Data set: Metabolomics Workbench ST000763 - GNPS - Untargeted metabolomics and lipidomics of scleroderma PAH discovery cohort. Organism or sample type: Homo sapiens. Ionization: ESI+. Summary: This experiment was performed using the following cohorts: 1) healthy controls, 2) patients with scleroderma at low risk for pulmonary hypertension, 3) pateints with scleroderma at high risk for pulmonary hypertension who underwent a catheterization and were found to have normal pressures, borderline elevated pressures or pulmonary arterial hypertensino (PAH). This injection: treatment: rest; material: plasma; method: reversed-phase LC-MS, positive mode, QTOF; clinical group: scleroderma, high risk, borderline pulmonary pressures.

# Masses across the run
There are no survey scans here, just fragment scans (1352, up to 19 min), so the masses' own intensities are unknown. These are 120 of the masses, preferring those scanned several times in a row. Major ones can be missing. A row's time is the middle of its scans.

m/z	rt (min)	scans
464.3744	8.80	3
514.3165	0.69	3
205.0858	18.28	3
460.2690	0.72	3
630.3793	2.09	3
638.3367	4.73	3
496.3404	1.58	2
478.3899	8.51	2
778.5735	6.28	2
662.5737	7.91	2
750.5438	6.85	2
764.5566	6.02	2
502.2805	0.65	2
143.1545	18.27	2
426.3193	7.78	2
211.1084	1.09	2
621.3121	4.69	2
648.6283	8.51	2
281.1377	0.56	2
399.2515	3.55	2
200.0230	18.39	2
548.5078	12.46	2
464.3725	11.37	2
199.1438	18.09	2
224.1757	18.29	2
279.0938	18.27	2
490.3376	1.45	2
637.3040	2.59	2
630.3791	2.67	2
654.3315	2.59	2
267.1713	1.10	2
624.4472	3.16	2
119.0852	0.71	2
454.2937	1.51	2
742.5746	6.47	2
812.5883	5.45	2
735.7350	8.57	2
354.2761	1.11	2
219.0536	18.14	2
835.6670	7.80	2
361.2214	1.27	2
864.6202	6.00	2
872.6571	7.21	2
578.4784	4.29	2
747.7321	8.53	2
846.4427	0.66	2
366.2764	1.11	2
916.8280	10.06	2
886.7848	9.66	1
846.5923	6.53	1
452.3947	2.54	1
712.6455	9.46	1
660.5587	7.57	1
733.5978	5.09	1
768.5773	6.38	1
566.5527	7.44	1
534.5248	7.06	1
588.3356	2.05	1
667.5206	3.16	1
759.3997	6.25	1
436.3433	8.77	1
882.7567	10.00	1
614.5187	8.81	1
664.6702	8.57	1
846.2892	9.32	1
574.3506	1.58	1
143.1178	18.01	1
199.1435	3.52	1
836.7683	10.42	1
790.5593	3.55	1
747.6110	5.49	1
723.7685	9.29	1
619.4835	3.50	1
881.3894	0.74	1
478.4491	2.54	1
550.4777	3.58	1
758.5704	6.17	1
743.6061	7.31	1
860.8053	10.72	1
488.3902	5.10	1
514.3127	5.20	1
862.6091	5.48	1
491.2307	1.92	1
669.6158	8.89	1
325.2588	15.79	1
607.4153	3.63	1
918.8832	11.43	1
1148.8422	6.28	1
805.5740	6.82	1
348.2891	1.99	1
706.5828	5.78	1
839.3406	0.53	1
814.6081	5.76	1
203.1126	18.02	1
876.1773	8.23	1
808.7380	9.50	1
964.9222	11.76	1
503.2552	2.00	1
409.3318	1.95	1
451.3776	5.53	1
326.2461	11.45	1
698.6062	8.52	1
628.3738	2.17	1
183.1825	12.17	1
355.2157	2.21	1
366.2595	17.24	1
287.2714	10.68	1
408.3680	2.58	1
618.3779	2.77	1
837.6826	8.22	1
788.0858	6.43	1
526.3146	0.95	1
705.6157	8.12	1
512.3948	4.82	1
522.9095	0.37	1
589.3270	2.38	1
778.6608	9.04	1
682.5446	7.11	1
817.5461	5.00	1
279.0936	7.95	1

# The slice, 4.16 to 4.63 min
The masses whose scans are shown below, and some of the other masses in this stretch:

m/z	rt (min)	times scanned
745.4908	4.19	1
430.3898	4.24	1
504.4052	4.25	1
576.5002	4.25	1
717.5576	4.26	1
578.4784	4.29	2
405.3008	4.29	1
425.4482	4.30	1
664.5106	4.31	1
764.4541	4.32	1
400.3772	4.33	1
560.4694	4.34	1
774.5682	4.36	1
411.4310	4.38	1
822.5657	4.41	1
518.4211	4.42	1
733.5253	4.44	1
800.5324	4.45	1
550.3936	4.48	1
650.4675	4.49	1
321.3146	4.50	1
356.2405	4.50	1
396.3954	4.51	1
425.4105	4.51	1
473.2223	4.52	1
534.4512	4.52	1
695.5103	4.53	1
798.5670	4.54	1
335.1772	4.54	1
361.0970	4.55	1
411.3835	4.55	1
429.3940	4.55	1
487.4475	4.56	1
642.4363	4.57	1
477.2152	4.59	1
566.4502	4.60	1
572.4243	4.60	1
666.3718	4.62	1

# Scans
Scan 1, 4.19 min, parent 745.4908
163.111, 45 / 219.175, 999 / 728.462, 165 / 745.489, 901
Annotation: [M+NH4]+ of C44H61N3O6; best candidate, uncertain: CC(C)(C)c1cc(Cn2c(=O)n(Cc3cc(C(C)(C)C)c(O)c(C(C)(C)C)c3)c(=O)n(Cc3cc(C(C)(C)C)c(O)c(C(C)(C)C)c3)c2=O)ccc1O. Confidence 0.67. Class: Benzene and substituted derivatives.
Structure candidates for C44H61N3O6 [M+NH4]+, most likely first:
- 0.67 CC(C)(C)c1cc(Cn2c(=O)n(Cc3cc(C(C)(C)C)c(O)c(C(C)(C)C)c3)c(=O)n(Cc3cc(C(C)(C)C)c(O)c(C(C)(C)C)c3)c2=O)ccc1O
- 0.33 not listed
Peaks:
- 163.111 C11H15O+
- 219.175 C15H23O+
- 728.462 C44H62N3O6+ loss of NH3
- 745.489 C44H65N4O6+ (precursor)

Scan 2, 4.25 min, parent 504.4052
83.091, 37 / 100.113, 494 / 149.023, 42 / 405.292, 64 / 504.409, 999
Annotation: Tentative composition C31H54NO4+. Confidence 0.51.
Peaks:
- 100.113 C6H14N+
- 149.023 C8H5O3+
- 504.409 C31H54NO4+ (precursor)

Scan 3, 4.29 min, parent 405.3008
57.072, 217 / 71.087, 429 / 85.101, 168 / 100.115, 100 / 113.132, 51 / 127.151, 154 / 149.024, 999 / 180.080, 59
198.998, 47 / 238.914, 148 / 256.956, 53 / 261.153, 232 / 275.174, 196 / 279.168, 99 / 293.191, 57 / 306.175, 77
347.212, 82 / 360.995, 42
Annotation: Low-mass fragments fit 113.132 C8H17+, 85.101 C6H13+.

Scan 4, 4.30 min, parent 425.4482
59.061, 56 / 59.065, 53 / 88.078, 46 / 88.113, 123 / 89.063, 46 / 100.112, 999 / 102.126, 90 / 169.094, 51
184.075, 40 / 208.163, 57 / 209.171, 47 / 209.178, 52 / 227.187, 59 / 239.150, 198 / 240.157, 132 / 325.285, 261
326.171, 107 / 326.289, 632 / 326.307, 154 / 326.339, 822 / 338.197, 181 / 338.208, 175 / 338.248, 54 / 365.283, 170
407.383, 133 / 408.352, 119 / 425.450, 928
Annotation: Tentative composition C27H57N2O+. A better scan would help confirm this.

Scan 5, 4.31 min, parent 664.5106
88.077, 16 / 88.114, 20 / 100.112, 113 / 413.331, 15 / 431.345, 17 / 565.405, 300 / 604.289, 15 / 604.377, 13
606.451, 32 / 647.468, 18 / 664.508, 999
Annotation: Low-mass fragments fit 100.112 C6H14N+, 88.077 C4H10NO+.

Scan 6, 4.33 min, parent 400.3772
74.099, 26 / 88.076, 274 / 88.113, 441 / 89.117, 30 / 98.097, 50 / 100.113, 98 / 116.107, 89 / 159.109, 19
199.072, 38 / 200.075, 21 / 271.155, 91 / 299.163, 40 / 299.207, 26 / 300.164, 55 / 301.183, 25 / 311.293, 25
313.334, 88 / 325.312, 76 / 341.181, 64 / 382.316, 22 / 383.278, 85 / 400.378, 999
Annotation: Ion C24H50NO3+, likely [M+H]+ of C24H49NO3; structure open. Confidence 0.92.
Structure candidates for C24H49NO3 [M+H]+, most likely first:
- 0.10 N,N-bis(3-hydroxypropyl)octadecanamide, CCCCCCCCCCCCCCCCCC(=O)N(CCCO)CCCO
- 0.04 N,N-bis(2-hydroxypropyl)octadecanamide, CCCCCCCCCCCCCCCCCC(=O)N(CC(C)O)CC(C)O
- 0.86 not listed
Peaks:
- 88.076 C4H10NO+
- 88.113 C5H14N+
- 98.097 C6H12N+
- 100.113 C6H14N+
- 116.107 C6H14NO+
- 311.293 C20H39O2+ loss of C4H11NO
- 325.312 C21H41O2+ loss of C3H9NO
- 400.378 C24H50NO3+ (precursor)

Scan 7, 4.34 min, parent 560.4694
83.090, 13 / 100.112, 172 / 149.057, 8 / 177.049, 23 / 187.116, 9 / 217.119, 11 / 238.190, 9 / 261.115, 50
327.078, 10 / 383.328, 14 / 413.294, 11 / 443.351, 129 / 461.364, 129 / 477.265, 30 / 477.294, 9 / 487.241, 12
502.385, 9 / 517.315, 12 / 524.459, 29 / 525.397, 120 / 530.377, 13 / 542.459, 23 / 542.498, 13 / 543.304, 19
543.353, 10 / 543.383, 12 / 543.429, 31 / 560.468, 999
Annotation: Mass differences fit H2O to 542.459. Ranked ion formulas (unconfirmed): C35H62NO4+, score 0.76. Top candidate: [M+H]+ of C35H61NO4. If C35H62NO4+: fragments: 542.459 C35H60NO3+, 461.364 C29H49O4+, 443.351 C29H47O3+, 100.112 C6H14N+.

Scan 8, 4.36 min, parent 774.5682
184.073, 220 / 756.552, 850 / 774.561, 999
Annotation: Probably PC 34:2;O, C42H80NO9P, as [M+H]+. Confidence 0.75.
Peaks:
- 184.073 C5H15NO4P+
- 756.552 C42H79NO8P+ loss of H2O
- 774.561 C42H81NO9P+ (precursor)

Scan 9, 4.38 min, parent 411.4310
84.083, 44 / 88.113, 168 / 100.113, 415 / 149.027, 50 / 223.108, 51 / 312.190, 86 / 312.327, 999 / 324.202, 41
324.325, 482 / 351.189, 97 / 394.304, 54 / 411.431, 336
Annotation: The ion is C26H55N2O+. Confidence 0.94.
Peaks:
- 88.113 C5H14N+
- 100.113 C6H14N+
- 312.327 C20H42NO+ loss of C6H13N
- 324.325 C21H42NO+ loss of C5H13N
- 411.431 C26H55N2O+ (precursor)

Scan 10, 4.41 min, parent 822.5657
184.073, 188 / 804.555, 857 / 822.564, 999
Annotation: Probably PC 38:6;O, C46H80NO9P, as [M+H]+. A better scan would help confirm this. Confidence 0.77.
Peaks:
- 184.073 C5H15NO4P+
- 804.555 C46H79NO8P+ loss of H2O
- 822.564 C46H81NO9P+ (precursor)

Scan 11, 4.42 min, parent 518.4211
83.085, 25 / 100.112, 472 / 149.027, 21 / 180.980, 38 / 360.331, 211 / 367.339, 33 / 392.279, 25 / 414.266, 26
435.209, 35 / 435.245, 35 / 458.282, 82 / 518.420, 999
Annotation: Low-mass fragments fit 100.112 C6H14N+, 83.085 C6H11+.

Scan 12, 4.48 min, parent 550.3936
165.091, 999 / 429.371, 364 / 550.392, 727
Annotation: Tentative composition C32H56NO4S+. Confidence 0.85. Class: Prenol lipids. A better scan would help confirm this.
Peaks:
- 165.091 C10H13O2+
- 429.371 C29H49O2+
- 550.392 C32H56NO4S+ (precursor)

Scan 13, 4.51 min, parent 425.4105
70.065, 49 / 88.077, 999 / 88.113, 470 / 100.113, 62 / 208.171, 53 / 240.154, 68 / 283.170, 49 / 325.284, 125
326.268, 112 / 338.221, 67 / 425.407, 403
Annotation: Low-mass fragments fit 100.113 C6H14N+, 88.077 C4H10NO+.

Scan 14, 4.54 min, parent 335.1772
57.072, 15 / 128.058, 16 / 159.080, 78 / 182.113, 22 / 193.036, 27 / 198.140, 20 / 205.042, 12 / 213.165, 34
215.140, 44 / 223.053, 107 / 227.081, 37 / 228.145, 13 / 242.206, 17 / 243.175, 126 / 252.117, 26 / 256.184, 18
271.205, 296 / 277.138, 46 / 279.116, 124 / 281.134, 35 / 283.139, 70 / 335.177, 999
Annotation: Tentative composition C19H28O3P+. May be an in-source fragment.

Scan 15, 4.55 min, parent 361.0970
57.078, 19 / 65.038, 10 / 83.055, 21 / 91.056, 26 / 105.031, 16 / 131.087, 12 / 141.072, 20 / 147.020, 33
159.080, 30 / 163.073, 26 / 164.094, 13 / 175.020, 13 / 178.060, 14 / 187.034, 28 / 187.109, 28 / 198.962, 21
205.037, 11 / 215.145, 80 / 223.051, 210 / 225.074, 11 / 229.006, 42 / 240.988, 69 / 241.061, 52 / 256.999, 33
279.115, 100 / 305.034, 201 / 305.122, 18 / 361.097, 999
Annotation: Tentative composition C15H23O6P2+. May be an in-source fragment. Confidence 0.59.
Peaks:
- 65.038 C5H5+
- 147.020 C5H8O3P+
- 159.080 C11H11O+
- 279.115 C15H20O3P+ loss of H3O3P
- 305.034 C11H15O6P2+ loss of C4H8
- 361.097 C15H23O6P2+ (precursor)

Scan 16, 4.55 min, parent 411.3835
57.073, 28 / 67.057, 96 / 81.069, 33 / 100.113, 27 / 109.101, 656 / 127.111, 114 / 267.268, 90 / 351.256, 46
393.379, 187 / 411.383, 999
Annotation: Tentative composition C26H51O3+. A better scan would help confirm this. Confidence 0.78.
Structure candidates for C26H50O3 [M+H]+, most likely first:
- 0.09 4-(oxolan-2-yl)butan-2-yl octadecanoate, CCCCCCCCCCCCCCCCCC(=O)OC(C)CCC1CCCO1
- 0.06 octyl (Z,12R)-12-hydroxyoctadec-9-enoate, CCCCCCCCOC(=O)CCCCCCCC=CCC(O)CCCCCC
- 0.85 not listed
Peaks:
- 81.069 C6H9+
- 109.101 C8H13+
- 127.111 C8H15O+
- 267.268 C18H35O+
- 411.383 C26H51O3+ (precursor)

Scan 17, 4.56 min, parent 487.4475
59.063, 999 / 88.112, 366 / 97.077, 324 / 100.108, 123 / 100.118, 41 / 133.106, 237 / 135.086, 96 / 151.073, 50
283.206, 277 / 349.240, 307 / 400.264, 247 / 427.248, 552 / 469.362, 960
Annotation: Low-mass fragments fit 97.077 C5H9N2+, 88.112 C5H14N+.

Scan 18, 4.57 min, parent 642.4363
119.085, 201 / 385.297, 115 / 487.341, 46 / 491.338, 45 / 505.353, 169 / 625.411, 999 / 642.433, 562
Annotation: Mass differences fit NH3 to 625.411. Ranked ion formulas (unconfirmed): C38H60NO7+, score 0.85. Top candidate: [M+NH4]+ of C38H56O7. If C38H60NO7+: assigned product ions: 625.411 C38H57O7+, 505.353 C30H49O6+, 491.338 C29H47O6+, 487.341 C30H47O5+, 119.085 C9H11+.

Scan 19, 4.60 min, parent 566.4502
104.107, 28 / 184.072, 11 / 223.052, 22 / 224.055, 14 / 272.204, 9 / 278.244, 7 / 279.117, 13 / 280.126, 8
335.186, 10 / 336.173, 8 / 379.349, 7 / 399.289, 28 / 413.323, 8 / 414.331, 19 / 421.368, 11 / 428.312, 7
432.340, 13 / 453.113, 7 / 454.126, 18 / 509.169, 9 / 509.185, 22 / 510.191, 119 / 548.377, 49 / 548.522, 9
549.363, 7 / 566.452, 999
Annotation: Tentative composition C30H65NO6P+.

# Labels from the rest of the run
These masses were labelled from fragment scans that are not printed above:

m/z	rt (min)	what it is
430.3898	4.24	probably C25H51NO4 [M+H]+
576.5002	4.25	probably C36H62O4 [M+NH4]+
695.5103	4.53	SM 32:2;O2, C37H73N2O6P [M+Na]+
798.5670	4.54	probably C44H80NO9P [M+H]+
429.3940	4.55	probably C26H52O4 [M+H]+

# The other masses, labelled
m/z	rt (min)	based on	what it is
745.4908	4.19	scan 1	tentatively CC(C)(C)c1cc(Cn2c(=O)n(Cc3cc(C(C)(C)C)c(O)c(C(C)(C)C)c3)c(=O)n(Cc3cc(C(C)(C)C)c(O)c(C(C)(C)C)c3)c2=O)ccc1O, C44H61N3O6 [M+NH4]+, usually a lab contaminant
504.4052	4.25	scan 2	tentatively C31H54NO4+
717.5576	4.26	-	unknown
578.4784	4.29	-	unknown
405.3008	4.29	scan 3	unknown
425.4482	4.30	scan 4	tentatively C27H57N2O+
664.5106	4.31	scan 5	unknown
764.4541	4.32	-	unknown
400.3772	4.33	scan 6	probably C24H49NO3 [M+H]+
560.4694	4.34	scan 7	unknown
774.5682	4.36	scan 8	likely PC 34:2;O, C42H80NO9P [M+H]+
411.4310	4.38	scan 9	C26H55N2O+
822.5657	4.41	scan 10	likely PC 38:6;O, C46H80NO9P [M+H]+
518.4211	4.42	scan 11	unknown
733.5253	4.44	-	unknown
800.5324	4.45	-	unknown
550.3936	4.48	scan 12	tentatively C32H56NO4S+
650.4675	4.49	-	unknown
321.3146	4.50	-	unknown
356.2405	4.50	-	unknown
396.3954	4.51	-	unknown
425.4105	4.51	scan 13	unknown
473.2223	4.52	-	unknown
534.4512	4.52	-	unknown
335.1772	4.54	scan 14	tentatively C19H28O3P+
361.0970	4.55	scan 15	tentatively C15H23O6P2+
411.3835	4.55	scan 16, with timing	probably [M+H-H2O]+ of the molecule that gives 429.3940 (C26H52O4)
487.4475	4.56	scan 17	unknown
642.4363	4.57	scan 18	unknown
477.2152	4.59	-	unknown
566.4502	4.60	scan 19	tentatively C30H65NO6P+
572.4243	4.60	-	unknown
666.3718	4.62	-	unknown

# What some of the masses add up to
- At 4.55 min, 2 masses probably come from one molecule, C26H52O4: 429.3940 [M+H]+ and 411.3835 [M+H-H2O]+.